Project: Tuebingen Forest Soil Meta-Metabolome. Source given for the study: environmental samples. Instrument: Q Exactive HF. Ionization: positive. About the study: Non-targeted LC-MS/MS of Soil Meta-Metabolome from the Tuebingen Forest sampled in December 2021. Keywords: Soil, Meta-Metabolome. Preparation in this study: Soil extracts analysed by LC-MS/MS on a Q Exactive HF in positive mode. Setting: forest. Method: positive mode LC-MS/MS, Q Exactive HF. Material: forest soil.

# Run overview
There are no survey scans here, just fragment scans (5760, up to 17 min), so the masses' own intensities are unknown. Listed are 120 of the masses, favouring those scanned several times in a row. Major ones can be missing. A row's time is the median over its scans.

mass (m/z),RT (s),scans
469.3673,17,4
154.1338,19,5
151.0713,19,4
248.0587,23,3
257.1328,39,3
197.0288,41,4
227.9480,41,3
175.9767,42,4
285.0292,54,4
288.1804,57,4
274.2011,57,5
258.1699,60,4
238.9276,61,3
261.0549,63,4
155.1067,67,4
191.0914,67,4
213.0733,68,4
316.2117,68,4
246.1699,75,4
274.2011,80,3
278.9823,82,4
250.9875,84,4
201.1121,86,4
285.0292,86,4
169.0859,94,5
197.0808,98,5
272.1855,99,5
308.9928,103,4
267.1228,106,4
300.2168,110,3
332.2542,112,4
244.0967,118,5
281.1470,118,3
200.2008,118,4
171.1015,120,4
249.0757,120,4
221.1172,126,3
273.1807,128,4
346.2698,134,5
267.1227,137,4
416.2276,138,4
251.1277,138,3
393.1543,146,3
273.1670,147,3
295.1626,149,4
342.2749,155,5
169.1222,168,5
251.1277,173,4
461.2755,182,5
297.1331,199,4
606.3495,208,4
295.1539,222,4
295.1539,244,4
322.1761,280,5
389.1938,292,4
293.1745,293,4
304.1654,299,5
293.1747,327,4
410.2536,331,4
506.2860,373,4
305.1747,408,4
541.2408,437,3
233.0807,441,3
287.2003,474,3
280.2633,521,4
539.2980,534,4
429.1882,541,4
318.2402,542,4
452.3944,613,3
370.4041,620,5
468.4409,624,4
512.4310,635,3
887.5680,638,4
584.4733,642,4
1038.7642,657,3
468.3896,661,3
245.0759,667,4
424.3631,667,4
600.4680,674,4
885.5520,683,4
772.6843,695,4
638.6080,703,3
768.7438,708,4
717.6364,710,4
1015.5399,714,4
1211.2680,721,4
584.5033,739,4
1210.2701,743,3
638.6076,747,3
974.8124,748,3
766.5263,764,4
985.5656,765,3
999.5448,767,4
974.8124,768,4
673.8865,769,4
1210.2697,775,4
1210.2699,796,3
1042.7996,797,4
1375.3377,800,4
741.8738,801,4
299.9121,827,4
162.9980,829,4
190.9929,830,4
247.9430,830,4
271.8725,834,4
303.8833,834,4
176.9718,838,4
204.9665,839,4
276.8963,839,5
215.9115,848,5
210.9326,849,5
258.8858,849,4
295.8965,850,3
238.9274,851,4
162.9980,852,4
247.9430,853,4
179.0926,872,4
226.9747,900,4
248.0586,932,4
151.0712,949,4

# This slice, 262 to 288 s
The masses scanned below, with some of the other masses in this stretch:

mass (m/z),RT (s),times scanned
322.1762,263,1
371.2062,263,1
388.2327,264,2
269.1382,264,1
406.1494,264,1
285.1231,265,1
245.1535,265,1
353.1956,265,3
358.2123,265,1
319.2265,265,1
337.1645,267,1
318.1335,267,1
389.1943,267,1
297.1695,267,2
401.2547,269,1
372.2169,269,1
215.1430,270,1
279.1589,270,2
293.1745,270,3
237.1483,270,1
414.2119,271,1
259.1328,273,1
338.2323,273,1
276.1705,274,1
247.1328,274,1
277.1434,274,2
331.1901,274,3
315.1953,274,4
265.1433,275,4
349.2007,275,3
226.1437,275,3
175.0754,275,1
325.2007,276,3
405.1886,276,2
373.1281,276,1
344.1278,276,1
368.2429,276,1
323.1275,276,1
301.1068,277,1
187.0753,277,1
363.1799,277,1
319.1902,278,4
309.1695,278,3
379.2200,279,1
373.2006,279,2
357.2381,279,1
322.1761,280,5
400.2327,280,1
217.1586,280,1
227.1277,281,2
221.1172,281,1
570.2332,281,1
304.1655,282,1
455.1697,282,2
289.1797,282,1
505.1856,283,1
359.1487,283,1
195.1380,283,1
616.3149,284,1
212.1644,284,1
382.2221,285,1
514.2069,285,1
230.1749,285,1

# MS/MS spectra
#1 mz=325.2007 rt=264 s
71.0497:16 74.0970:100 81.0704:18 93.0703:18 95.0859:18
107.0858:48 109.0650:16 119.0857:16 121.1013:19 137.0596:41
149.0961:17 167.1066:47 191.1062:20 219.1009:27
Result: Tentative composition C18H29O5+. (p = 0.81).
Fragment ions: 71.0497 = C4H7O+; 81.0704 = C6H9+; 93.0703 = C7H9+; 95.0859 = C7H11+; 107.0858 = C8H11+; 109.0650 = C7H9O+; 119.0857 = C9H11+; 137.0596 = C8H9O2+; 167.1066 = C10H15O2+; 191.1062 = C12H15O2+
Chance of each structure for C18H28O5 [M+H]+: Hymeglusin, CC(=CC(=O)O)C=C(C)CC(C)CCCCC1OC(=O)C1CO 13%; CCCC=CC=CCCCC1(OC)C=CC(CC(=O)OC)OO1 3%; none of these 84%

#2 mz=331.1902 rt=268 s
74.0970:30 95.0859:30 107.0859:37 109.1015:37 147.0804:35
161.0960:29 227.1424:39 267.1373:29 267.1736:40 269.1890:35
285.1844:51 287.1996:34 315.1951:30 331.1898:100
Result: Composition C20H27O4+; not identified further. (p = 0.99).
Fragment ions: 95.0859 = C7H11+; 107.0859 = C8H11+; 109.1015 = C8H13+; 161.0960 = C11H13O+; 331.1898 = C20H27O4+ precursor

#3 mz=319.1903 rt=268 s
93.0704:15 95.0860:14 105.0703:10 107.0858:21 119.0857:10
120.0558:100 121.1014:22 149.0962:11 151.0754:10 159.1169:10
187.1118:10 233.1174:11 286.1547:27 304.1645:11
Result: Likely formula C19H26O4 ([M+H]+, ion C19H27O4+).

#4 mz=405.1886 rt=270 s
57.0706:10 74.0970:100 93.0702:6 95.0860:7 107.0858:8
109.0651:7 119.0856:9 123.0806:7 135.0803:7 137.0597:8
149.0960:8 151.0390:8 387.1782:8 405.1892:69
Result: Tentative composition C20H30NaO7+. Some main peaks are unassigned, so the spectrum may be mixed.

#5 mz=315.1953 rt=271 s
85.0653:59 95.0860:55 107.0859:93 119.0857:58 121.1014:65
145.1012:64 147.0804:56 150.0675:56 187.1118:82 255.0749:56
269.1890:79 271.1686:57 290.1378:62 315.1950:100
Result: Composition C20H27O3+; not identified further. (p = 1.00).
Fragment ions: 85.0653 = C5H9O+; 95.0860 = C7H11+; 107.0859 = C8H11+; 119.0857 = C9H11+; 150.0675 = C9H10O2+•; 187.1118 = C13H15O+; 315.1950 = C20H27O3+ precursor
Chance of each structure for C20H26O3 [M+H]+: 4-Oxoretinoic acid, CC(C=CC1=C(C)C(=O)CCC1(C)C)=CC=CC(C)=CC(=O)O 12%; none of these 88%

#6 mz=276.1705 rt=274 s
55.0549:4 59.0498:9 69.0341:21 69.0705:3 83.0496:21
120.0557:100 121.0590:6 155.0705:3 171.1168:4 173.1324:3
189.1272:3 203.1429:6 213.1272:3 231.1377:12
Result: Tentative composition C15H22N3O2+. (p = 0.53).
Fragment ions: 59.0498 = C3H7O+; 69.0341 = C4H5O+; 83.0496 = C5H7O+; 120.0557 = C6H6N3+; 203.1429 = C14H19O+ (CH3N3O lost)

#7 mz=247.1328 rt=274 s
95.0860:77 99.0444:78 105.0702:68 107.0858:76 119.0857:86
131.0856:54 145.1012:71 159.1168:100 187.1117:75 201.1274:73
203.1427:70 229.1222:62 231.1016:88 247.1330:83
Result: Composition C15H19O3+; not identified further. (p = 1.00).
Fragment ions: 95.0860 = C7H11+; 99.0444 = C5H7O2+; 105.0702 = C8H9+; 107.0858 = C8H11+; 119.0857 = C9H11+; 187.1117 = C13H15O+ (C2H4O2 lost); 201.1274 = C14H17O+ (CH2O2 lost); 203.1427 = C14H19O+ (CO2 lost); 229.1222 = C15H17O2+ (H2O lost); 231.1016 = C14H15O3+ (CH4 lost); 247.1330 = C15H19O3+ precursor

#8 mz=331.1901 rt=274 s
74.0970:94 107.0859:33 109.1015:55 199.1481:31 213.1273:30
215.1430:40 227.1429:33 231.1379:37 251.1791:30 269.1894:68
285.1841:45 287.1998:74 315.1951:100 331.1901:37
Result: Composition C20H27O4+; not identified further. (p = 0.99).
Fragment ions: 107.0859 = C8H11+; 109.1015 = C8H13+; 199.1481 = C15H19+; 213.1273 = C15H17O+; 215.1430 = C15H19O+; 227.1429 = C16H19O+; 231.1379 = C15H19O2+; 251.1791 = C19H23+ (CH4O4 lost); 331.1901 = C20H27O4+ precursor

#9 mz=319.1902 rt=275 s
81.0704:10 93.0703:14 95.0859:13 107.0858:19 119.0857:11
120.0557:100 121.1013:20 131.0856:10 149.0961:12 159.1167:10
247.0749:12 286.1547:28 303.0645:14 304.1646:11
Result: Likely formula C19H26O4 ([M+H]+, ion C19H27O4+).

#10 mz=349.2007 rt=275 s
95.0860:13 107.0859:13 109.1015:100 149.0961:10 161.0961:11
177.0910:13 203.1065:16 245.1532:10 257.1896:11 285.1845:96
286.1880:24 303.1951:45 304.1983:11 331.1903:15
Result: Likely formula C20H28O5 ([M+H]+, ion C20H29O5+). (p = 0.95).
Fragment ions: 95.0860 = C7H11+; 107.0859 = C8H11+; 109.1015 = C8H13+; 161.0961 = C11H13O+; 177.0910 = C11H13O2+; 203.1065 = C13H15O2+; 245.1532 = C16H21O2+; 257.1896 = C18H25O+ (C2H4O4 lost); 331.1903 = C20H27O4+ (H2O lost)

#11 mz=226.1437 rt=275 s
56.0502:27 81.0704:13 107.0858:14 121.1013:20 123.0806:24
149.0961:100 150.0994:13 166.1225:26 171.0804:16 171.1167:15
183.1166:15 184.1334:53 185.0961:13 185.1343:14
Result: Composition C12H20NO3+; not identified further. (p = 0.99).
Fragment ions: 56.0502 = C3H6N+; 81.0704 = C6H9+; 107.0858 = C8H11+; 166.1225 = C10H16NO+ (C2H4O2 lost); 184.1334 = C10H18NO2+ (C2H2O lost)

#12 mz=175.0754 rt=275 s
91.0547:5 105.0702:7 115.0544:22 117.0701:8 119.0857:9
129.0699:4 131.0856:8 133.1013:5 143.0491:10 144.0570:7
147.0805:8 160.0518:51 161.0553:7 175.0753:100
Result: Composition C11H11O2+; not identified further. (p = 1.00).
Fragment ions: 91.0547 = C7H7+ (C4H4O2 lost); 105.0702 = C8H9+ (C3H2O2 lost); 115.0544 = C9H7+ (C2H4O2 lost); 117.0701 = C9H9+ (C2H2O2 lost); 119.0857 = C9H11+ (C2O2 lost); 129.0699 = C10H9+ (CH2O2 lost); 143.0491 = C10H7O+ (CH4O lost); 144.0570 = C10H8O+•; 160.0518 = C10H8O2+•; 175.0753 = C11H11O2+ precursor

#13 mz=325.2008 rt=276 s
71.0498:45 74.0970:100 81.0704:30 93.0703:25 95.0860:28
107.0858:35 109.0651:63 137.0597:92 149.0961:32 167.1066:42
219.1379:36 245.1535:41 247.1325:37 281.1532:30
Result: Likely formula C18H28O5 ([M+H]+, ion C18H29O5+). (p = 0.84).
Fragment ions: 71.0498 = C4H7O+; 81.0704 = C6H9+; 93.0703 = C7H9+; 95.0860 = C7H11+; 107.0858 = C8H11+; 109.0651 = C7H9O+; 137.0597 = C8H9O2+; 167.1066 = C10H15O2+; 219.1379 = C14H19O2+; 245.1535 = C16H21O2+; 247.1325 = C15H19O3+

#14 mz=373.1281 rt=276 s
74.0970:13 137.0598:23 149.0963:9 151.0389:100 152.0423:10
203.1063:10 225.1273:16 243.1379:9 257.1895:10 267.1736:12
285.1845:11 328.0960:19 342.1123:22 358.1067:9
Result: Likely formula C20H20O7 ([M+H]+, ion C20H21O7+). (p = 0.78).
Fragment ions: 137.0598 = C8H9O2+; 151.0389 = C8H7O3+; 203.1063 = C13H15O2+; 225.1273 = C16H17O+; 243.1379 = C16H19O2+

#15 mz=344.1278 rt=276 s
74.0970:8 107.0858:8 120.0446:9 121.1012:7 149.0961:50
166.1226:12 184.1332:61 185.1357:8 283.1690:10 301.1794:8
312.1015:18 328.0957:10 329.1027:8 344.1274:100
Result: Neutral losses: CH4O to 312.1015. Low-mass fragments fit 166.1226 C10H16NO+, 107.0858 C8H11+, 74.0970 C4H12N+. Formula: undetermined. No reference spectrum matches.

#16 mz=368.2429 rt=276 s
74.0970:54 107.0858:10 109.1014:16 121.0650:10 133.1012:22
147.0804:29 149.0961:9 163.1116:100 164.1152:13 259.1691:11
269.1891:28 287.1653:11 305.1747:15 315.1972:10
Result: Composition C20H34NO5+; not identified further. (p = 0.97).
Fragment ions: 107.0858 = C8H11+; 109.1014 = C8H13+; 121.0650 = C8H9O+; 163.1116 = C11H15O+; 259.1691 = C17H23O2+; 287.1653 = C18H23O3+; 305.1747 = C18H25O4+

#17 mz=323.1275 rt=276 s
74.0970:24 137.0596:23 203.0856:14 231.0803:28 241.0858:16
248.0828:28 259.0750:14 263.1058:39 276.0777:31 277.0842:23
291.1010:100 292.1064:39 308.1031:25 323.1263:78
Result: Neutral losses: CH4O to 291.1010. Low-mass fragments fit 74.0970 C4H12N+. Formula: undetermined. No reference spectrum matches.

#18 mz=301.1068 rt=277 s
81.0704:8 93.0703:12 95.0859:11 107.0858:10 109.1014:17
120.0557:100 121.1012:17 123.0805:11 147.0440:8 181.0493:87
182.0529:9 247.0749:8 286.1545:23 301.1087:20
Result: Tentative composition C17H17O5+. (p = 0.66).
Fragment ions: 81.0704 = C6H9+; 93.0703 = C7H9+; 95.0859 = C7H11+; 107.0858 = C8H11+; 147.0440 = C9H7O2+; 181.0493 = C9H9O4+; 247.0749 = C17H11O2+ (3 H2O lost); 301.1087 = C17H17O5+ precursor
Chance of each structure for C17H16O5 [M+H]+: Farrerol, Cc1c(O)c(C)c2c(c1O)C(=O)CC(c1ccc(O)cc1)O2 9%; Cc1c(O)c(C)c2c(c1O)C(=O)CC(c1ccccc1O)O2 3%; none of these 88%

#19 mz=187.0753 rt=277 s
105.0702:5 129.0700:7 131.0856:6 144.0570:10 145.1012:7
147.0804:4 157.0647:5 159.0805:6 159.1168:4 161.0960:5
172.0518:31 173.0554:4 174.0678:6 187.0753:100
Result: Composition C12H11O2+; not identified further. (p = 0.99).
Fragment ions: 105.0702 = C8H9+ (C4H2O2 lost); 129.0700 = C10H9+ (C2H2O2 lost); 144.0570 = C10H8O+•; 157.0647 = C11H9O+ (CH2O lost); 159.0805 = C11H11O+ (CO lost); 172.0518 = C11H8O2+•; 174.0678 = C11H10O2+•; 187.0753 = C12H11O2+ precursor

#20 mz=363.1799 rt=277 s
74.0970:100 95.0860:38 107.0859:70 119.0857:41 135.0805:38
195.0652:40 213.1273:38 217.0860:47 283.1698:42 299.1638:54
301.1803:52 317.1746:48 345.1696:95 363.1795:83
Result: Composition C20H27O6+; not identified further. (p = 1.00).
Fragment ions: 95.0860 = C7H11+; 107.0859 = C8H11+; 119.0857 = C9H11+; 195.0652 = C10H11O4+; 213.1273 = C15H17O+; 217.0860 = C13H13O3+; 283.1698 = C19H23O2+ (CH4O4 lost); 301.1803 = C19H25O3+ (CH2O3 lost); 317.1746 = C19H25O4+ (CH2O2 lost); 345.1696 = C20H25O5+ (H2O lost); 363.1795 = C20H27O6+ precursor

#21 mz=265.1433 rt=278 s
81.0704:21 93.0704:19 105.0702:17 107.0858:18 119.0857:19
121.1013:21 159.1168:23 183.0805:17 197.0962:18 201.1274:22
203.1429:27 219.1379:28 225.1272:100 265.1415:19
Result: Composition C15H21O4+; not identified further. (p = 1.00).
Fragment ions: 81.0704 = C6H9+; 93.0704 = C7H9+; 105.0702 = C8H9+; 107.0858 = C8H11+; 119.0857 = C9H11+; 183.0805 = C13H11O+; 197.0962 = C14H13O+; 201.1274 = C14H17O+ (CH2O2 + H2O lost); 203.1429 = C14H19O+ (CH2O3 lost); 219.1379 = C14H19O2+ (CH2O2 lost); 265.1415 = C15H21O4+ precursor

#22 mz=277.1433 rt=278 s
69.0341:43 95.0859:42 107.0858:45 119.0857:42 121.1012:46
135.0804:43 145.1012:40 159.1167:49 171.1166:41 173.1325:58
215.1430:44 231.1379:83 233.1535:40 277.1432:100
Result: Composition C16H21O4+; not identified further. (p = 0.97).
Fragment ions: 69.0341 = C4H5O+; 95.0859 = C7H11+; 107.0858 = C8H11+; 119.0857 = C9H11+; 171.1166 = C13H15+; 173.1325 = C13H17+; 215.1430 = C15H19O+ (CH2O3 lost); 231.1379 = C15H19O2+ (CH2O2 lost); 233.1535 = C15H21O2+ (CO2 lost); 277.1432 = C16H21O4+ precursor

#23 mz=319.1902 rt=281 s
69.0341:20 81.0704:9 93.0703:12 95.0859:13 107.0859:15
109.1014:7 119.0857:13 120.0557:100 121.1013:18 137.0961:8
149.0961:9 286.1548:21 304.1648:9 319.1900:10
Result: Composition C19H27O4+; not identified further.

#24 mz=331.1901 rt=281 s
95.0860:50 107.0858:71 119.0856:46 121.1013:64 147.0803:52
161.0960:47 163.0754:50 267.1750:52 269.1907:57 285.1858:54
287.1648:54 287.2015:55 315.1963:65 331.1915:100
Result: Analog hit: 9-hydroxy-1,4a-dimethyl-7-propan-2-yl-2,3,4,9,10,10a-hexahydrophenanthrene-1-carboxylic acid | CC(C)c1ccc2c(c1)C(O)CC1C(C)(C(=O)O)CCCC21C | [M+H]+ | delta +13.9793 | +O -H2. Likely C20H26O4, observed as [M+H]+. The formula is firmer than the structure.
Fragment ions: 95.0860 = C7H11+; 107.0858 = C8H11+; 119.0856 = C9H11+; 161.0960 = C11H13O+; 163.0754 = C10H11O2+; 267.1750 = C19H23O+ (CH2O2 + H2O lost); 269.1907 = C19H25O+ (CH2O3 lost); 285.1858 = C19H25O2+ (CH2O2 lost); 331.1915 = C20H27O4+ precursor

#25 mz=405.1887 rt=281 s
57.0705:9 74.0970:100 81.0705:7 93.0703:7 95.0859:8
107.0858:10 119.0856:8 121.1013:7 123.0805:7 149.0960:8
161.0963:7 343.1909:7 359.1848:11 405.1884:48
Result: Tentative composition C20H30NaO7+. Some main peaks are unassigned, so the spectrum may be mixed.

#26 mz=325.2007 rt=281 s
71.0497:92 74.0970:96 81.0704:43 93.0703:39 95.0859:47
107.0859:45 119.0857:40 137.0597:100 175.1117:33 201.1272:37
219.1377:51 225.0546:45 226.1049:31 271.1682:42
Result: Likely formula C18H28O5 ([M+H]+, ion C18H29O5+). (p = 0.84).
Fragment ions: 71.0497 = C4H7O+; 81.0704 = C6H9+; 93.0703 = C7H9+; 95.0859 = C7H11+; 107.0859 = C8H11+; 119.0857 = C9H11+; 137.0597 = C8H9O2+; 175.1117 = C12H15O+; 219.1377 = C14H19O2+

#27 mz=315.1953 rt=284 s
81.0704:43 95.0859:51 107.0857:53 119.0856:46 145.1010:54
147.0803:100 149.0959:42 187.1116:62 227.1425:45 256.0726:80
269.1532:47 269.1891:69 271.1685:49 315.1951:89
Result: Composition C20H27O3+; not identified further. (p = 0.98).
Fragment ions: 81.0704 = C6H9+; 95.0859 = C7H11+; 107.0857 = C8H11+; 119.0856 = C9H11+; 187.1116 = C13H15O+; 315.1951 = C20H27O3+ precursor

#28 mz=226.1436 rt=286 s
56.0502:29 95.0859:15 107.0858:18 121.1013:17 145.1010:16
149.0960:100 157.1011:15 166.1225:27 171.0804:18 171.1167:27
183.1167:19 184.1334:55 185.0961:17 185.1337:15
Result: Composition C12H20NO3+; not identified further. (p = 0.99).
Fragment ions: 56.0502 = C3H6N+; 95.0859 = C7H11+; 107.0858 = C8H11+; 166.1225 = C10H16NO+ (C2H4O2 lost); 184.1334 = C10H18NO2+ (C2H2O lost)

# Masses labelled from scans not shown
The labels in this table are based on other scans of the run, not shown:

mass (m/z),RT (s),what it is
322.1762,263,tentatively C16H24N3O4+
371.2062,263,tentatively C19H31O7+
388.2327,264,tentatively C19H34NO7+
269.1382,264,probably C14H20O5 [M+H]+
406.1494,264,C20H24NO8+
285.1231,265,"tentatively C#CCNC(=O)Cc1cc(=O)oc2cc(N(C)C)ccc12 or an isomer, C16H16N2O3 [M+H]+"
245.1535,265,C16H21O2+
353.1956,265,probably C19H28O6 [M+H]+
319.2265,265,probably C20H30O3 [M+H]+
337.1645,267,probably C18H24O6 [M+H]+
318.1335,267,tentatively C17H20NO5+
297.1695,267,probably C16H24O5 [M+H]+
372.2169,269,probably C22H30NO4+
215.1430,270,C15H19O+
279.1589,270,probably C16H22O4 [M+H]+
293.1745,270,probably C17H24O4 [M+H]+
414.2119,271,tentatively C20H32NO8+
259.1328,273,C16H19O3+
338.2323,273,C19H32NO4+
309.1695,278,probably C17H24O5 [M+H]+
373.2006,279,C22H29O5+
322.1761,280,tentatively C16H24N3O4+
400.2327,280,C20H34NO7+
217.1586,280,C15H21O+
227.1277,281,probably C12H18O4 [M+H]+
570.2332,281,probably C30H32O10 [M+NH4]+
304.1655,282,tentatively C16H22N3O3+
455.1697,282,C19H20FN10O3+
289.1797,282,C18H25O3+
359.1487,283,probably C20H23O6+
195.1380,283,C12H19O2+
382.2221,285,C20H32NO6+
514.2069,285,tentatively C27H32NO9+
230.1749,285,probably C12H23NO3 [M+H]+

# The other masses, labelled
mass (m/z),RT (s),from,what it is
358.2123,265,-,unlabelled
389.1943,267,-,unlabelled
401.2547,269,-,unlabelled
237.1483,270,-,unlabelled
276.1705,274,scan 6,tentatively C15H22N3O2+
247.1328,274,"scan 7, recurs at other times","C15H19O3+ (perhaps background, or a peak's tail)"
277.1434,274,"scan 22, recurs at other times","C16H21O4+ (perhaps background, or a peak's tail)"
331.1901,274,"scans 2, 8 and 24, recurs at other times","probably C20H26O4 [M+H]+ (perhaps background, or a peak's tail)"
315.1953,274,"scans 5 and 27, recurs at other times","C20H27O3+ (perhaps background, or a peak's tail)"
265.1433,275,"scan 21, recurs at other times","C15H21O4+ (perhaps background, or a peak's tail)"
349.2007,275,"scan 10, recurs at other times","probably C20H28O5 [M+H]+ (perhaps background, or a peak's tail)"
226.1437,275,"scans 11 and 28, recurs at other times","C12H20NO3+ (perhaps background, or a peak's tail)"
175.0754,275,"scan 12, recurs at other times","C11H11O2+ (perhaps background, or a peak's tail)"
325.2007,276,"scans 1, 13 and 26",probably C18H28O5 [M+H]+
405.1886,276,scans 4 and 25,tentatively C20H30NaO7+ (the spectrum may be mixed)
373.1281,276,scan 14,probably C20H20O7 [M+H]+
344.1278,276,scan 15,unlabelled
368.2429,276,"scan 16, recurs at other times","C20H34NO5+ (perhaps background, or a peak's tail)"
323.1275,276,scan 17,unlabelled
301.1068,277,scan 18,tentatively C17H17O5+
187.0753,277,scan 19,C12H11O2+
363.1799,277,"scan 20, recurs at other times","C20H27O6+ (perhaps background, or a peak's tail)"
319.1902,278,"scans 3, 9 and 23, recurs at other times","probably C19H26O4 [M+H]+ (perhaps background, or a peak's tail)"
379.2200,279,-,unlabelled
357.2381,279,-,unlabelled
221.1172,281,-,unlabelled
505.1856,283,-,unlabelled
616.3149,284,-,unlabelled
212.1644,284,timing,probably [M+H-H2O]+ of the molecule that gives 230.1749 (C12H23NO3)

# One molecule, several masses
- At 285 s, 2 masses probably come from one molecule, C12H23NO3: 230.1749 [M+H]+ and 212.1644 [M+H-H2O]+.